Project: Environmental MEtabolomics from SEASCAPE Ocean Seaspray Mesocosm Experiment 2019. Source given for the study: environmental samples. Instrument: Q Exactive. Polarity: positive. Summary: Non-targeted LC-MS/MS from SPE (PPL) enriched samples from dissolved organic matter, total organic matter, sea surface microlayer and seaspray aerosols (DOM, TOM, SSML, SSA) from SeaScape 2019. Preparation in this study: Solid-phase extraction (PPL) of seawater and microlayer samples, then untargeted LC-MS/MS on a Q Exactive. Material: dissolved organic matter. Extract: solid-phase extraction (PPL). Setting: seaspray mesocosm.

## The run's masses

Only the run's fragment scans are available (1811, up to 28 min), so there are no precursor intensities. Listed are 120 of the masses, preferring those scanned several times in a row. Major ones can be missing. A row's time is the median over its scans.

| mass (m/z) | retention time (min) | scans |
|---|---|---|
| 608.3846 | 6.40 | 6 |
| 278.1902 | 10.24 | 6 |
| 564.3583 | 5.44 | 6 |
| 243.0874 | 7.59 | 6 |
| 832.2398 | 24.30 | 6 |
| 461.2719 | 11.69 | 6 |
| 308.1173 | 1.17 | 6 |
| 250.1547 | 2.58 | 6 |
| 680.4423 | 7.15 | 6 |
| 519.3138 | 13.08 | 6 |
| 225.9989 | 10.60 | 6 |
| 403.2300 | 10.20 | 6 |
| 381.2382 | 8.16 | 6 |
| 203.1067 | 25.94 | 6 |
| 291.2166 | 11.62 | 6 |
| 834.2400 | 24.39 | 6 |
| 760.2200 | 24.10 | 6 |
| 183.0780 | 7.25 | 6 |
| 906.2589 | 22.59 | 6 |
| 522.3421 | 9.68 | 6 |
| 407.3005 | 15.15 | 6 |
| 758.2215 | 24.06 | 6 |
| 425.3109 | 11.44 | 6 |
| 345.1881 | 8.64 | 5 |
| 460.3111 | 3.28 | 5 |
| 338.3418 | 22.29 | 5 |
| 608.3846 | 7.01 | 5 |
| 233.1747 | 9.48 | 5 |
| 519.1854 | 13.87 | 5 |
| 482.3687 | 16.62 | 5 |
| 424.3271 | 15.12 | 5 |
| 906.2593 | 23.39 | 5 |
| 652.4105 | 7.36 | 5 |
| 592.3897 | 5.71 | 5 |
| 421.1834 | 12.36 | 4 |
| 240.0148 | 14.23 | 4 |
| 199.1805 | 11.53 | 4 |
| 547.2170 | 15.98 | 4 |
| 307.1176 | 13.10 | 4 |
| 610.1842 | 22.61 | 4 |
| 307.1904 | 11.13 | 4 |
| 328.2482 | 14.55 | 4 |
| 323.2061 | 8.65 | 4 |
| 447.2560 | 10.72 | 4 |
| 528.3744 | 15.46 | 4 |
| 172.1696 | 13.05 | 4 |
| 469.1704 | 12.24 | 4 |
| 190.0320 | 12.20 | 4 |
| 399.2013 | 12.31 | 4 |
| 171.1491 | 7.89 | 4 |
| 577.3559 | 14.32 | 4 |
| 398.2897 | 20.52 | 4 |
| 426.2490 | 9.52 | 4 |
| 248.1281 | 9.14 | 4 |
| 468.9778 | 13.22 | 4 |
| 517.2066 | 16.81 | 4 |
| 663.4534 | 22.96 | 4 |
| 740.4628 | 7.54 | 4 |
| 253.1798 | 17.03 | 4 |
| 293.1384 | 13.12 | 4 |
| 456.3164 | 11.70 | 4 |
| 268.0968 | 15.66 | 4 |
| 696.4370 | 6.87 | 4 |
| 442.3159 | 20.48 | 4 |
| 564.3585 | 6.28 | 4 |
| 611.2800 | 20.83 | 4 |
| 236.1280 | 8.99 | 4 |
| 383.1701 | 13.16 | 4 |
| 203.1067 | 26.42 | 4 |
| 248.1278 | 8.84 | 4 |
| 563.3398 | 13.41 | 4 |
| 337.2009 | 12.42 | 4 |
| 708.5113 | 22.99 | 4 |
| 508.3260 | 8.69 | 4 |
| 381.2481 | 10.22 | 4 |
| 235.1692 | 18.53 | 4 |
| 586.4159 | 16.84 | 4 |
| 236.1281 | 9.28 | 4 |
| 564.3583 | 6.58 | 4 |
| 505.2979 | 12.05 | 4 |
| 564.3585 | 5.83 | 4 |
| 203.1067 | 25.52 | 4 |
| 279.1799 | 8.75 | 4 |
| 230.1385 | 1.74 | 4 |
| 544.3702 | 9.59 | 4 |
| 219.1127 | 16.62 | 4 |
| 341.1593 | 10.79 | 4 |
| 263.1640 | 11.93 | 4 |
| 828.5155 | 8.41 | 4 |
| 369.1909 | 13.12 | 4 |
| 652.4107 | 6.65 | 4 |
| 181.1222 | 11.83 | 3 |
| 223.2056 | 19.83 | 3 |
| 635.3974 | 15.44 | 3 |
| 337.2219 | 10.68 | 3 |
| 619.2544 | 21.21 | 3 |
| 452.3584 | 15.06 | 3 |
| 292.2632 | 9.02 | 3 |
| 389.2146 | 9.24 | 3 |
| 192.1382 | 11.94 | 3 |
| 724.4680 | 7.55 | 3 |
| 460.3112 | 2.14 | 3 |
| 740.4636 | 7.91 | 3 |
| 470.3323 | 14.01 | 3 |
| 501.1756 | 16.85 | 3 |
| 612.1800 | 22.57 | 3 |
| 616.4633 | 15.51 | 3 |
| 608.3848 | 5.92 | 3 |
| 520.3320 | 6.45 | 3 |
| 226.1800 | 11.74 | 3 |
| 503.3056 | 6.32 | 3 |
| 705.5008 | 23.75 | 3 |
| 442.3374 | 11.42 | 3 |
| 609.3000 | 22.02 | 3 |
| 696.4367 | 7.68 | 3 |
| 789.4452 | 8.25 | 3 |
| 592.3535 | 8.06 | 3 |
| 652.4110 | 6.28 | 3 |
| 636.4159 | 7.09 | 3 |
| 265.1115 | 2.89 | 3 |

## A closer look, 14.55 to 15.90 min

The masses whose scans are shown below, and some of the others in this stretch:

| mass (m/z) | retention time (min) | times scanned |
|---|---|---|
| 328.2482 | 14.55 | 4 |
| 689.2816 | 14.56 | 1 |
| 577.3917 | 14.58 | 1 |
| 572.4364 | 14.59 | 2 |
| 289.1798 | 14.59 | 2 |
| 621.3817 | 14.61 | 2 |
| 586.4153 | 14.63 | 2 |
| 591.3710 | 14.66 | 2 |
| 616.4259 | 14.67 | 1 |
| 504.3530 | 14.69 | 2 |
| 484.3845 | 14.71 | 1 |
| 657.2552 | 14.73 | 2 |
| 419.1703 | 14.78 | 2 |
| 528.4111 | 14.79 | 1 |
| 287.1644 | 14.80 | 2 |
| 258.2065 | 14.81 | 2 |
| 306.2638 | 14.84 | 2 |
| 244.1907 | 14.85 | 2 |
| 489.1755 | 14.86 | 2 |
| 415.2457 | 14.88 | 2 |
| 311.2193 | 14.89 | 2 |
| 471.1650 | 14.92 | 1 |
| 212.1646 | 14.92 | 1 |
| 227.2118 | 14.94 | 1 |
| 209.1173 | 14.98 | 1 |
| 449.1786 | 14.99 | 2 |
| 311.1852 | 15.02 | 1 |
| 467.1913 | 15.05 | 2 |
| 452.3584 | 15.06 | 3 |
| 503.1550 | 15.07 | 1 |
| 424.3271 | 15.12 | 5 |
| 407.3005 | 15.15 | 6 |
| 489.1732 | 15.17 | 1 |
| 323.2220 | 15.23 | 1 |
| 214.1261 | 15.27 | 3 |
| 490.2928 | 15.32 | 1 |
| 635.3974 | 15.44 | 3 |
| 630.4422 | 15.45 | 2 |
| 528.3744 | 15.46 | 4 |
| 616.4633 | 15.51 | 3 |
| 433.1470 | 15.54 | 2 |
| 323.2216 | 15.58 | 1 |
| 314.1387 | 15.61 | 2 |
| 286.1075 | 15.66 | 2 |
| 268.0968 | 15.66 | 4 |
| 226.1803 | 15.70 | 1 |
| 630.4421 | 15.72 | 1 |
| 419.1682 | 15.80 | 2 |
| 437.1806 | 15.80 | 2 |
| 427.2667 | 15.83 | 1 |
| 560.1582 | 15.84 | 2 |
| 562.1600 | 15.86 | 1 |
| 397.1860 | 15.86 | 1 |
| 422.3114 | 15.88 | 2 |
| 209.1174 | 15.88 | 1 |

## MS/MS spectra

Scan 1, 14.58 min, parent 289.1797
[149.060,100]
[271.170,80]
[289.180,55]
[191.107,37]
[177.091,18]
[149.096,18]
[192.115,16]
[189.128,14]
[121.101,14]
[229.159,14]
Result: Ion formula C18H25O3+; adduct and structure open. (p = 1.00).
Annotated peaks:
  m/z 289.180 C18H25O3+ precursor
  m/z 271.170 C18H23O2+ (H2O lost)
  m/z 229.159 C16H21O+ (C2H4O2 lost)
  m/z 192.115 C12H16O2+•
  m/z 191.107 C12H15O2+ (C6H10O lost)
  m/z 189.128 C13H17O+
  m/z 177.091 C11H13O2+
  m/z 149.096 C10H13O+
  m/z 149.060 C9H9O2+
  m/z 121.101 C9H13+

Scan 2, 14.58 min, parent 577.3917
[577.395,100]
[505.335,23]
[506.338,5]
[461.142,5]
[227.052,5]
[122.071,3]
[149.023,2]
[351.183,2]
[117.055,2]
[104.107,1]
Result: Tentatively OCCOCCOCCOCCOCCCCCCCCCCCCOCCOCCOCCOCCO or a related isomer (C28H58O10, [M+Na]+). Another ion of the same compound would help confirm this. (p = 0.51).
Annotated peaks:
  m/z 577.395 C28H58NaO10+ precursor
  m/z 505.335 C24H50NaO9+ (C4H8O lost)
  m/z 149.023 C8H5O3+
  m/z 117.055 C5H9O3+

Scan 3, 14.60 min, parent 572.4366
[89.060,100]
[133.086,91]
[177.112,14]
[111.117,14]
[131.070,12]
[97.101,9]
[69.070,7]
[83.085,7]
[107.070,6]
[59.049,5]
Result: Appears at about the same time as scan 2, and together they fit one molecule, C28H58O10, as [M+Na]+ there and [M+NH4]+ here. That would make the ion C28H62NO10+.
Annotated peaks:
  m/z 177.112 C8H17O4+
  m/z 133.086 C6H13O3+
  m/z 131.070 C6H11O3+
  m/z 111.117 C8H15+
  m/z 107.070 C4H11O3+
  m/z 97.101 C7H13+
  m/z 89.060 C4H9O2+
  m/z 83.085 C6H11+
  m/z 69.070 C5H9+
  m/z 59.049 C3H7O+
Candidates for C28H58O10 [M+NH4]+, with the chance of each:
  0.19 CCCCCCCCCCC(O)COCCOCCOCCOCCOCCOCCOCCOCCO
  0.11 OCCCCCCCCCCCCOCCOCCOCCOCCOCCOCCOCCOCCO (in silico)
  0.70 none of these

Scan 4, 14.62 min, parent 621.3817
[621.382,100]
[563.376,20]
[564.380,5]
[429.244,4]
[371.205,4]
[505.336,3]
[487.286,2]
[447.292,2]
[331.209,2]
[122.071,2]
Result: Ion formula probably C29H58NaO12+. (p = 0.69).
Annotated peaks:
  m/z 621.382 C29H58NaO12+ precursor
  m/z 563.376 C27H56NaO10+ (C2H2O2 lost)
  m/z 505.336 C26H49O9+
  m/z 487.286 C23H44NaO9+
  m/z 447.292 C21H44NaO8+
  m/z 371.205 C17H32NaO7+
  m/z 331.209 C15H32NaO6+
Candidates for C29H58O12 [M+Na]+, with the chance of each:
  0.09 CC(O)COC(C)COC(C)COC(C)COC(C)COC(C)COC(C)COC(C)COC(C)COCC(=O)O (in silico)
  0.05 CC(CO)OCC(C)OCC(C)OCC(C)OCC(C)OCC(C)OCC(C)OCC(C)OCC(C)OCC(=O)O (in silico)
  0.86 none of these

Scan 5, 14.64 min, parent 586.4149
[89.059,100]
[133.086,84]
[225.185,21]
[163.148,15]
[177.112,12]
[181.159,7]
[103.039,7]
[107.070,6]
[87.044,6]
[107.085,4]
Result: Likely formula C28H56O11 ([M+NH4]+, ion C28H60NO11+). (p = 0.96).
Annotated peaks:
  m/z 225.185 C14H25O2+
  m/z 181.159 C12H21O+
  m/z 177.112 C8H17O4+
  m/z 163.148 C12H19+
  m/z 133.086 C6H13O3+
  m/z 107.085 C8H11+
  m/z 107.070 C4H11O3+
  m/z 103.039 C4H7O3+
  m/z 89.059 C4H9O2+
  m/z 87.044 C4H7O2+

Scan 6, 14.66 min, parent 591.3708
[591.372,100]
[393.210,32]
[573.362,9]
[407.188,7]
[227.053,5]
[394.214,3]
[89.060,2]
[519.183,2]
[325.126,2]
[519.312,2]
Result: Appears at about the same time as scan 5, and the two masses fit one molecule, C28H56O11, as [M+NH4]+ there and [M+Na]+ here. That would make the ion C28H56NaO11+.
Annotated peaks:
  m/z 591.372 C28H56NaO11+ precursor
  m/z 573.362 C28H54NaO10+ (H2O lost)
  m/z 519.312 C24H48NaO10+ (C4H8O lost)
  m/z 407.188 C16H32NaO10+
  m/z 393.210 C16H34NaO9+
  m/z 89.060 C4H9O2+

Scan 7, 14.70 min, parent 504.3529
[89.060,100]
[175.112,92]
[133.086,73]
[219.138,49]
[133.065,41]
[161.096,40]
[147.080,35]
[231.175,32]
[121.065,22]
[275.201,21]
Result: Likely formula C26H46O8 ([M+NH4]+, ion C26H50NO8+). (p = 0.97).
Annotated peaks:
  m/z 275.201 C18H27O2+
  m/z 231.175 C16H23O+
  m/z 219.138 C14H19O2+
  m/z 175.112 C12H15O+
  m/z 161.096 C11H13O+
  m/z 147.080 C10H11O+
  m/z 133.086 C6H13O3+
  m/z 133.065 C9H9O+
  m/z 121.065 C8H9O+
  m/z 89.060 C4H9O2+

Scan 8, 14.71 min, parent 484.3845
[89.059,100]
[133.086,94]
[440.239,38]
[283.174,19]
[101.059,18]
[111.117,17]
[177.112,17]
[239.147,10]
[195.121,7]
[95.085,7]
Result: Likely formula C24H50O8 ([M+NH4]+, ion C24H54NO8+). (p = 0.96).
Annotated peaks:
  m/z 283.174 C12H27O7+
  m/z 177.112 C8H17O4+
  m/z 133.086 C6H13O3+
  m/z 111.117 C8H15+
  m/z 101.059 C5H9O2+
  m/z 95.085 C7H11+
  m/z 89.059 C4H9O2+
Candidates for C24H50O8 [M+NH4]+, with the chance of each:
  0.26 OCCCCCCCCCCCCOCCOCCOCCOCCOCCOCCO
  0.06 CCCCCCCCCCC(O)COCCOCCOCCOCCOCCOCCO
  0.68 none of these

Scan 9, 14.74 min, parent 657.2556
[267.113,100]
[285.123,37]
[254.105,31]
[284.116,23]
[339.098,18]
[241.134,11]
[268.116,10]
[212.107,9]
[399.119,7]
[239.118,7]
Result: Ion formula probably C35H37N4O9+. (p = 0.69). Class: Tetrapyrroles and derivatives.
Annotated peaks:
  m/z 399.119 C20H19N2O7+
  m/z 339.098 C18H15N2O5+
  m/z 285.123 C16H17N2O3+
  m/z 284.116 C16H16N2O3+•
  m/z 267.113 C16H15N2O2+
  m/z 254.105 C15H14N2O2+•
  m/z 241.134 C15H17N2O+
  m/z 239.118 C15H15N2O+
  m/z 212.107 C14H14NO+

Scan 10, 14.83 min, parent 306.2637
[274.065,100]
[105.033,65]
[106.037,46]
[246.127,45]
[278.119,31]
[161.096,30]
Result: Ion formula probably C16H36NO4+. A better scan would help confirm this.

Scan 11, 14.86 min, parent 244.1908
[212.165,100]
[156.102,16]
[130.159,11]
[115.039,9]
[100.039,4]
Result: Likely formula C13H25NO3 ([M+H]+, ion C13H26NO3+). (p = 0.99). Class: Fatty Acyls.
Annotated peaks:
  m/z 212.165 C12H22NO2+ (CH4O lost)
  m/z 156.102 C8H14NO2+ (C5H12O lost)
  m/z 130.159 C8H20N+
  m/z 115.039 C5H7O3+
  m/z 100.039 C4H6NO2+
Candidates for C13H25NO3 [M+H]+, with the chance of each:
  0.24 methyl 4-[bis(2-methylpropyl)amino]-4-oxobutanoate, COC(=O)CCC(=O)N(CC(C)C)CC(C)C
  0.15 CCCCN(CCCC)C(=O)CCC(=O)OC (in silico)
  0.61 none of these

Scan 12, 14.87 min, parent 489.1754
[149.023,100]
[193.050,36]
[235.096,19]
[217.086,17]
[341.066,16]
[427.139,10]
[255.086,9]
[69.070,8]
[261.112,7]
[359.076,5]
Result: Ion formula C25H29O10+; adduct and structure open. (p = 0.93).
Annotated peaks:
  m/z 427.139 C23H23O8+ (C2H6O2 lost)
  m/z 359.076 C18H15O8+
  m/z 341.066 C18H13O7+
  m/z 261.112 C15H17O4+
  m/z 255.086 C12H15O6+
  m/z 235.096 C13H15O4+
  m/z 217.086 C13H13O3+
  m/z 193.050 C10H9O4+
  m/z 149.023 C8H5O3+
  m/z 69.070 C5H9+

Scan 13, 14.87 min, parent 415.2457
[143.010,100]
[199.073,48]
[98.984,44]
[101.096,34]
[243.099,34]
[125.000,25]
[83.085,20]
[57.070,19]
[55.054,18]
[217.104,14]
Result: Likely formula C18H39O8P ([M+H]+, ion C18H40O8P+). (p = 0.99). Class: Organic phosphoric acids and derivatives.
Annotated peaks:
  m/z 243.099 C8H20O6P+
  m/z 199.073 C6H16O5P+
  m/z 143.010 C2H8O5P+
  m/z 125.000 C2H6O4P+
  m/z 101.096 C6H13O+
  m/z 98.984 H4O4P+
  m/z 83.085 C6H11+
  m/z 57.070 C4H9+
  m/z 55.054 C4H7+

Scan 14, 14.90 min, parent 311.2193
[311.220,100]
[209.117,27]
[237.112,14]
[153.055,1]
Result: Ion formula probably C16H32NaO4+. Another ion of the same compound would help confirm this.

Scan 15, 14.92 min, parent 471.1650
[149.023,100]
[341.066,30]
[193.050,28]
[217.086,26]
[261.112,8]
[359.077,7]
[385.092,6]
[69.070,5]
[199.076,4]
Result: Ion formula probably C25H27O9+. May be an in-source fragment. (p = 0.61).
Annotated peaks:
  m/z 385.092 C20H17O8+ (C5H10O lost)
  m/z 359.077 C18H15O8+
  m/z 341.066 C18H13O7+
  m/z 261.112 C15H17O4+
  m/z 217.086 C13H13O3+
  m/z 199.076 C13H11O2+
  m/z 193.050 C10H9O4+
  m/z 149.023 C8H5O3+
  m/z 69.070 C5H9+

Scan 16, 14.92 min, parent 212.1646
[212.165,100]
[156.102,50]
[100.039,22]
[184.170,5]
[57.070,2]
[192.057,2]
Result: Ion formula C12H22NO2+; adduct and structure open. (p = 1.00).
Annotated peaks:
  m/z 212.165 C12H22NO2+ precursor
  m/z 184.170 C11H22NO+ (CO lost)
  m/z 156.102 C8H14NO2+ (C4H8 lost)
  m/z 100.039 C4H6NO2+
  m/z 57.070 C4H9+

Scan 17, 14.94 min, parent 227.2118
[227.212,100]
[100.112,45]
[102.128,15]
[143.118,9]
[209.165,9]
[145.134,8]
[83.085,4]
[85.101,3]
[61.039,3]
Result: Likely formula C13H26N2O ([M+H]+, ion C13H27N2O+). (p = 0.97).
Annotated peaks:
  m/z 227.212 C13H27N2O+ precursor
  m/z 145.134 C7H17N2O+ (C6H10 lost)
  m/z 143.118 C7H15N2O+ (C6H12 lost)
  m/z 102.128 C6H16N+
  m/z 100.112 C6H14N+
  m/z 85.101 C6H13+
  m/z 83.085 C6H11+
Candidates for C13H26N2O [M+H]+, with the chance of each:
  0.09 1-cyclohexyl-3-(3-methylpentan-2-yl)urea, CCC(C)C(C)NC(=O)NC1CCCCC1
  0.06 1-cyclohexyl-3-(3,3-dimethylbutan-2-yl)urea, CC(NC(=O)NC1CCCCC1)C(C)(C)C
  0.85 none of these

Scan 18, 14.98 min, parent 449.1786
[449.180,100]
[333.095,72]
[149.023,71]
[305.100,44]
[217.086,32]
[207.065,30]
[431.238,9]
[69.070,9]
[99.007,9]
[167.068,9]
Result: Likely formula C21H30O9 ([M+Na]+, ion C21H30NaO9+). (p = 0.77). Class: Benzene and substituted derivatives. Another ion of the same compound would help confirm this.
Annotated peaks:
  m/z 449.180 C21H30NaO9+ precursor
  m/z 333.095 C15H18NaO7+
  m/z 305.100 C14H18NaO6+
  m/z 217.086 C13H13O3+
  m/z 207.065 C11H11O4+
  m/z 167.068 C7H12NaO3+
  m/z 149.023 C8H5O3+
  m/z 99.007 C4H3O3+
  m/z 69.070 C5H9+

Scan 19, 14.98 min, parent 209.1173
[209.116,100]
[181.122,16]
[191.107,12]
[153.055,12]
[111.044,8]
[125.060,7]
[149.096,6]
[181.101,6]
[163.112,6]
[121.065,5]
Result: Ion formula C12H17O3+; adduct and structure open. (p = 1.00).
Annotated peaks:
  m/z 209.116 C12H17O3+ precursor
  m/z 191.107 C12H15O2+ (H2O lost)
  m/z 181.122 C11H17O2+ (CO lost)
  m/z 163.112 C11H15O+ (CH2O2 lost)
  m/z 153.055 C8H9O3+ (C4H8 lost)
  m/z 149.096 C10H13O+ (C2H4O2 lost)
  m/z 125.060 C7H9O2+ (C5H8O lost)
  m/z 121.065 C8H9O+ (C4H8O2 lost)
  m/z 111.044 C6H7O2+ (C6H10O lost)

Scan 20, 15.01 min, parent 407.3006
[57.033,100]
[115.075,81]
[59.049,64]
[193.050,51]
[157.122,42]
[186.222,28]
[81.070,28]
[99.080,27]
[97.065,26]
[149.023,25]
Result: Tentatively C=CCOCC(C)OCC(C)OCC(C)OCC(C)OCC(C)OCC(C)O (C21H42O7, [M+H]+). (p = 0.52). Class: Organooxygen compounds.
Annotated peaks:
  m/z 157.122 C9H17O2+
  m/z 115.075 C6H11O2+
  m/z 99.080 C6H11O+
  m/z 97.065 C6H9O+
  m/z 81.070 C6H9+
  m/z 59.049 C3H7O+
  m/z 57.033 C3H5O+
Candidates for C21H42O7 [M+H]+, with the chance of each:
  0.52 C=CCOCC(C)OCC(C)OCC(C)OCC(C)OCC(C)OCC(C)O
  0.48 none of these

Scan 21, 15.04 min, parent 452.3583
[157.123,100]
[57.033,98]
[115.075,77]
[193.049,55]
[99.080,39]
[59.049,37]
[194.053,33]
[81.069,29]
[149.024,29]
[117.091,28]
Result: Likely formula C23H46O7 ([M+NH4]+, ion C23H50NO7+). (p = 0.89). Class: Organooxygen compounds.
Annotated peaks:
  m/z 157.123 C9H17O2+
  m/z 117.091 C6H13O2+
  m/z 115.075 C6H11O2+
  m/z 99.080 C6H11O+
  m/z 81.069 C6H9+
  m/z 59.049 C3H7O+
  m/z 57.033 C3H5O+

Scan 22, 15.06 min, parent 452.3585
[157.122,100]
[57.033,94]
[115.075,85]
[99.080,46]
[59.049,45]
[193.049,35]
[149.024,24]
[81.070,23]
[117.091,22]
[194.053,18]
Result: Likely formula C23H46O7 ([M+NH4]+, ion C23H50NO7+). (p = 0.89). Class: Organooxygen compounds.
Annotated peaks:
  m/z 157.122 C9H17O2+
  m/z 117.091 C6H13O2+
  m/z 115.075 C6H11O2+
  m/z 99.080 C6H11O+
  m/z 81.070 C6H9+
  m/z 59.049 C3H7O+
  m/z 57.033 C3H5O+

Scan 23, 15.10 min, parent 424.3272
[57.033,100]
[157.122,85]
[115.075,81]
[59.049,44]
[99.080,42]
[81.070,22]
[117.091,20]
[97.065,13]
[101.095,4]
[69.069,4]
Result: Comes out with scan 20, and the two masses fit one molecule, C21H42O7, as [M+H]+ there and [M+NH4]+ here. Tentatively C=CCOCC(C)OCC(C)OCC(C)OCC(C)OCC(C)OCC(C)O (C21H42O7, [M+NH4]+). (p = 0.62). Class: Organooxygen compounds.
Annotated peaks:
  m/z 157.122 C9H17O2+
  m/z 117.091 C6H13O2+
  m/z 115.075 C6H11O2+
  m/z 101.095 C6H13O+
  m/z 99.080 C6H11O+
  m/z 97.065 C6H9O+
  m/z 81.070 C6H9+
  m/z 69.069 C5H9+
  m/z 59.049 C3H7O+
  m/z 57.033 C3H5O+
Candidates for C21H42O7 [M+NH4]+, with the chance of each:
  0.62 C=CCOCC(C)OCC(C)OCC(C)OCC(C)OCC(C)OCC(C)O
  0.03 C=CCOC(C)COC(C)COC(C)COC(C)COC(C)COC(C)CO (in silico)
  0.35 none of these

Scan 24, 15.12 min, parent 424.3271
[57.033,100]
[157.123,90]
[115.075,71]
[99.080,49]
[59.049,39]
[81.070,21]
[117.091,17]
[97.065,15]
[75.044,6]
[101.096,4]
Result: Elutes with scan 20, and together they fit one molecule, C21H42O7, as [M+H]+ there and [M+NH4]+ here. Tentatively C=CCOCC(C)OCC(C)OCC(C)OCC(C)OCC(C)OCC(C)O (C21H42O7, [M+NH4]+). (p = 0.62). Class: Organooxygen compounds.
Annotated peaks:
  m/z 157.123 C9H17O2+
  m/z 117.091 C6H13O2+
  m/z 115.075 C6H11O2+
  m/z 101.096 C6H13O+
  m/z 99.080 C6H11O+
  m/z 97.065 C6H9O+
  m/z 81.070 C6H9+
  m/z 75.044 C3H7O2+
  m/z 59.049 C3H7O+
  m/z 57.033 C3H5O+
Candidates for C21H42O7 [M+NH4]+, with the chance of each:
  0.62 C=CCOCC(C)OCC(C)OCC(C)OCC(C)OCC(C)OCC(C)O
  0.03 C=CCOC(C)COC(C)COC(C)COC(C)COC(C)COC(C)CO (in silico)
  0.35 none of these

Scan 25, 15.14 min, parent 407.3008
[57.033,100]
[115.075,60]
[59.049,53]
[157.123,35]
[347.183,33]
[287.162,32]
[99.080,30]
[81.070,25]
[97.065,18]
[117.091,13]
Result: Tentatively C=CCOCC(C)OCC(C)OCC(C)OCC(C)OCC(C)OCC(C)O (C21H42O7, [M+H]+). (p = 0.53). Class: Organooxygen compounds.
Annotated peaks:
  m/z 157.123 C9H17O2+
  m/z 117.091 C6H13O2+
  m/z 115.075 C6H11O2+
  m/z 99.080 C6H11O+
  m/z 97.065 C6H9O+
  m/z 81.070 C6H9+
  m/z 59.049 C3H7O+
  m/z 57.033 C3H5O+
Candidates for C21H42O7 [M+H]+, with the chance of each:
  0.53 C=CCOCC(C)OCC(C)OCC(C)OCC(C)OCC(C)OCC(C)O
  0.47 none of these

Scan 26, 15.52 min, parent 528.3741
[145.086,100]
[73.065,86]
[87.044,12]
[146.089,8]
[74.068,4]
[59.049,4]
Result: Likely formula C25H50O10 ([M+NH4]+, ion C25H54NO10+). (p = 0.84).
Annotated peaks:
  m/z 145.086 C7H13O3+
  m/z 87.044 C4H7O2+
  m/z 73.065 C4H9O+
  m/z 59.049 C3H7O+

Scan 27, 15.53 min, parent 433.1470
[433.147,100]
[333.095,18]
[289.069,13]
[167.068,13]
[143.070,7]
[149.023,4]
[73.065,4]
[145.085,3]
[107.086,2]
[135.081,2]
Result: Ion formula probably C20H26NaO9+. (p = 0.66).
Annotated peaks:
  m/z 433.147 C20H26NaO9+ precursor
  m/z 289.069 C13H14NaO6+
  m/z 167.068 C7H12NaO3+
  m/z 149.023 C8H5O3+
  m/z 145.085 C7H13O3+
  m/z 143.070 C7H11O3+
  m/z 135.081 C9H11O+
  m/z 107.086 C8H11+
  m/z 73.065 C4H9O+

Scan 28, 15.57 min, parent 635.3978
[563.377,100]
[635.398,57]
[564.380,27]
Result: Likely formula C30H60O12 ([M+Na]+, ion C30H60NaO12+). A better scan would help confirm this. (p = 0.87)

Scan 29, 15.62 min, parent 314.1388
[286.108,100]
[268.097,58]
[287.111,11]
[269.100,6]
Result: Likely Coumarin 314, CCOC(=O)c1cc2cc3c4c(c2oc1=O)CCCN4CCC3 (C18H19NO4, [M+H]+). (p = 0.86). Class: Coumarins and derivatives.
Annotated peaks:
  m/z 286.108 C16H16NO4+ (C2H4 lost)
  m/z 268.097 C16H14NO3+ (C2H6O lost)
Candidates for C18H19NO4 [M+H]+, with the chance of each:
  0.86 Coumarin 314, CCOC(=O)c1cc2cc3c4c(c2oc1=O)CCCN4CCC3
  0.14 none of these

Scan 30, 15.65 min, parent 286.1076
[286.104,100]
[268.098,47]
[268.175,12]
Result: Ion formula C16H16NO4+; adduct and structure open. A better scan would help confirm this.

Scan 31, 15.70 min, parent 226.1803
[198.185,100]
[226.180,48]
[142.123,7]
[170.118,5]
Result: Tentatively 5-(dibutylamino)-5-oxopentanoic acid, CCCCN(CCCC)C(=O)CCCC(=O)O or a related isomer (C13H25NO3, [M+H-H2O]+). (p = 0.52). Class: Fatty Acyls.
Annotated peaks:
  m/z 226.180 C13H24NO2+ precursor
  m/z 198.185 C12H24NO+ (CO lost)
  m/z 170.118 C9H16NO2+ (C4H8 lost)
  m/z 142.123 C8H16NO+ (C5H8O lost)
Candidates for C13H25NO3 [M+H-H2O]+, with the chance of each:
  0.33 5-(dibutylamino)-5-oxopentanoic acid, CCCCN(CCCC)C(=O)CCCC(=O)O
  0.06 5-[bis(2-methylpropyl)amino]-5-oxopentanoic acid, CC(C)CN(CC(C)C)C(=O)CCCC(=O)O
  0.61 none of these

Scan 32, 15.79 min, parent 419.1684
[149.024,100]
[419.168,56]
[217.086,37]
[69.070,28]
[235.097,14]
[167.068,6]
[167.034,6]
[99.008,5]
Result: Ion formula probably C22H27O8+. (p = 0.66).
Annotated peaks:
  m/z 419.168 C22H27O8+ precursor
  m/z 235.097 C13H15O4+
  m/z 217.086 C13H13O3+
  m/z 167.034 C8H7O4+
  m/z 149.024 C8H5O3+
  m/z 99.008 C4H3O3+
  m/z 69.070 C5H9+

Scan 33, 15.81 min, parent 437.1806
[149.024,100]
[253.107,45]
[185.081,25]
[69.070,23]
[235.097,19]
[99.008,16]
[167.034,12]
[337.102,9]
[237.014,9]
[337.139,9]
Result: Ion formula probably C22H29O9+. Another ion of the same compound would help confirm this. (p = 0.72).
Annotated peaks:
  m/z 253.107 C13H17O5+
  m/z 235.097 C13H15O4+
  m/z 185.081 C9H13O4+
  m/z 167.034 C8H7O4+
  m/z 149.024 C8H5O3+
  m/z 99.008 C4H3O3+
  m/z 69.070 C5H9+

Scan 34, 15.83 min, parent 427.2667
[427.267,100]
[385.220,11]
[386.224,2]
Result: Likely formula C21H40O7 ([M+Na]+, ion C21H40NaO7+). Another ion of the same compound would help confirm this. (p = 0.85).
Annotated peaks:
  m/z 427.267 C21H40NaO7+ precursor
  m/z 385.220 C18H34NaO7+ (C3H6 lost)

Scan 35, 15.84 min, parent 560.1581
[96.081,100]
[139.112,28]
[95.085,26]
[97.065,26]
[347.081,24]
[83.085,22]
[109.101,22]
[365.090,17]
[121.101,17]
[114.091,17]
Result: Small ions: 139.112 C9H15O+, 121.101 C9H13+, 114.091 C6H12NO+, 109.101 C8H13+, 97.065 C6H9O+, 96.081 C6H10N+, 95.085 C7H11+, 83.085 C6H11+.

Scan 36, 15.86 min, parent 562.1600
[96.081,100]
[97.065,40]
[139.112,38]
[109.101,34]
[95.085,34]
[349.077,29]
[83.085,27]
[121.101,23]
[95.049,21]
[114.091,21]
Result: Small ions: 139.112 C9H15O+, 121.101 C9H13+, 114.091 C6H12NO+, 109.101 C8H13+, 97.065 C6H9O+, 96.081 C6H10N+, 95.085 C7H11+, 95.049 C6H7O+, 83.085 C6H11+.

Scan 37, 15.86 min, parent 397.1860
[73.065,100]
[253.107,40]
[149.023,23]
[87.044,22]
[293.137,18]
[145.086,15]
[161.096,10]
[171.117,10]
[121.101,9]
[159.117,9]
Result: Tentative formulas, best first: C20H29O8+, score 0.80. The first would be C20H28O8 as [M+H]+. If C20H29O8+: assigned ions: 293.137 C16H21O5+, 253.107 C13H17O5+, 171.117 C13H15+, 161.096 C11H13O+, 159.117 C12H15+, 149.023 C8H5O3+, 145.086 C7H13O3+, 121.101 C9H13+, 87.044 C4H7O2+, 73.065 C4H9O+.

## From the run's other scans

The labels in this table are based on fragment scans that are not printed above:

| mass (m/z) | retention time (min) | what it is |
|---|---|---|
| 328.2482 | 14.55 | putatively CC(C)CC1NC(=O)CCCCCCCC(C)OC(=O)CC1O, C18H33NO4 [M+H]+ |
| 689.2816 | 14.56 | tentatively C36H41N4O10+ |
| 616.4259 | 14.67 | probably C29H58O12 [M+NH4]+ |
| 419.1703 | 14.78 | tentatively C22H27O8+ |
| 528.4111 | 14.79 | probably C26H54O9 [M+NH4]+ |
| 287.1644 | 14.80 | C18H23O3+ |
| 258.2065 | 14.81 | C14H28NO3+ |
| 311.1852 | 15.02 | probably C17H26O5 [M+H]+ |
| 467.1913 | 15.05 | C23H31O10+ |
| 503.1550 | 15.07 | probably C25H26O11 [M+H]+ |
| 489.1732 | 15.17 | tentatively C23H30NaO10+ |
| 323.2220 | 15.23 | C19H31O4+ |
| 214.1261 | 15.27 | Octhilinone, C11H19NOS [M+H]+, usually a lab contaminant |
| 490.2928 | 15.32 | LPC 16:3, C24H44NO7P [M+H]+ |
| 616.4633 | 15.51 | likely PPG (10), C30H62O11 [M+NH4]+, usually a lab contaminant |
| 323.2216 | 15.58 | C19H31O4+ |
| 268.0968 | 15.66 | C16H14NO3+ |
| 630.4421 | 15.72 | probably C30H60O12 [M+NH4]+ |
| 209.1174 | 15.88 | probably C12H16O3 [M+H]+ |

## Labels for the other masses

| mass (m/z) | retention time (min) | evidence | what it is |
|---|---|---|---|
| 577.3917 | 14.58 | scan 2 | tentatively OCCOCCOCCOCCOCCCCCCCCCCCCOCCOCCOCCOCCO or an isomer, C28H58O10 [M+Na]+, usually a lab contaminant |
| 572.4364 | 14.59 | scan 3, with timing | probably [M+NH4]+ of the molecule that gives 577.3917 (tentatively OCCOCCOCCOCCOCCCCCCCCCCCCOCCOCCOCCOCCO or an isomer), usually a lab contaminant |
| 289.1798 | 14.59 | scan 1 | C18H25O3+ |
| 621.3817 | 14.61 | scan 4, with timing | probably [M+Na]+ of the molecule that gives 616.4259 (C29H58O12) |
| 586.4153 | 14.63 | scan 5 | probably C28H56O11 [M+NH4]+ |
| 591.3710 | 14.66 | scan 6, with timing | probably [M+Na]+ of the molecule that gives 586.4153 (C28H56O11) |
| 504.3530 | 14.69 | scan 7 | probably C26H46O8 [M+NH4]+ |
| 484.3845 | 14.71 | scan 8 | probably C24H50O8 [M+NH4]+ |
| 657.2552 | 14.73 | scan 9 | tentatively C35H37N4O9+ |
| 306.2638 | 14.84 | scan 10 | tentatively C16H36NO4+ |
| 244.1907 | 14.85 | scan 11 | probably C13H25NO3 [M+H]+ |
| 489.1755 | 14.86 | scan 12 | C25H29O10+ |
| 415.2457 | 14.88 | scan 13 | probably C18H39O8P [M+H]+ |
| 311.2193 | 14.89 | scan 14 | tentatively C16H32NaO4+ |
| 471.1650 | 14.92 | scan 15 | tentatively C25H27O9+ |
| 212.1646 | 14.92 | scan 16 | C12H22NO2+ |
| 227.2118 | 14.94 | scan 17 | probably C13H26N2O [M+H]+ |
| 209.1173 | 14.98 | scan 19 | C12H17O3+ |
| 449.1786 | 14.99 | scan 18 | probably C21H30O9 [M+Na]+ |
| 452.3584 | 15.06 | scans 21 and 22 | probably C23H46O7 [M+NH4]+ |
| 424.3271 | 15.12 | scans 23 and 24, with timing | probably [M+NH4]+ of the molecule that gives 407.3005 (tentatively C=CCOCC(C)OCC(C)OCC(C)OCC(C)OCC(C)OCC(C)O), usually a lab contaminant |
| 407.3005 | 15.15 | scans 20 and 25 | tentatively C=CCOCC(C)OCC(C)OCC(C)OCC(C)OCC(C)OCC(C)O, C21H42O7 [M+H]+, usually a lab contaminant |
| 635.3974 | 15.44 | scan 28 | probably C30H60O12 [M+Na]+ |
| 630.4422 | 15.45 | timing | probably [M+NH4]+ of the molecule that gives 635.3974 (C30H60O12) |
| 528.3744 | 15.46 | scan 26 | probably C25H50O10 [M+NH4]+ |
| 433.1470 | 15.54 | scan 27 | tentatively C20H26NaO9+ |
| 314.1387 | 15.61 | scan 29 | likely Coumarin 314, C18H19NO4 [M+H]+, usually a lab contaminant |
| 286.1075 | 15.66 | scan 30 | probably C16H16NO4+ |
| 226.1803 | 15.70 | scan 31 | tentatively 5-(dibutylamino)-5-oxopentanoic acid or an isomer, C13H25NO3 [M+H-H2O]+ |
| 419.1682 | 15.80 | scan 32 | tentatively C22H27O8+ |
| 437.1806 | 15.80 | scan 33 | tentatively C22H29O9+ |
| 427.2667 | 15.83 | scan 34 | probably C21H40O7 [M+Na]+ |
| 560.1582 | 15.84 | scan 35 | not assigned |
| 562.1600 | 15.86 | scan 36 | not assigned |
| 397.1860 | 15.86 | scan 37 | not assigned |
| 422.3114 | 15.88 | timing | probably [M+NH4]+ of the molecule that gives 427.2667 (C21H40O7) |

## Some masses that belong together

- At 14.58 min, 2 masses probably come from one molecule, tentatively OCCOCCOCCOCCOCCCCCCCCCCCCOCCOCCOCCOCCO or an isomer (C28H58O10), usually a lab contaminant: 577.3917 [M+Na]+ and 572.4364 [M+NH4]+.
- At 14.63 min, 2 masses probably come from one molecule, C28H56O11: 586.4153 [M+NH4]+ and 591.3710 [M+Na]+.
- At 14.67 min, 2 masses probably come from one molecule, C29H58O12: 616.4259 [M+NH4]+ and 621.3817 [M+Na]+.
- At 15.15 min, 2 masses probably come from one molecule, tentatively C=CCOCC(C)OCC(C)OCC(C)OCC(C)OCC(C)OCC(C)O (C21H42O7), usually a lab contaminant: 407.3005 [M+H]+ and 424.3271 [M+NH4]+.
- At 15.44 min, 2 masses probably come from one molecule, C30H60O12: 635.3974 [M+Na]+ and 630.4422 [M+NH4]+.
- At 15.83 min, 2 masses probably come from one molecule, C21H40O7: 427.2667 [M+Na]+ and 422.3114 [M+NH4]+.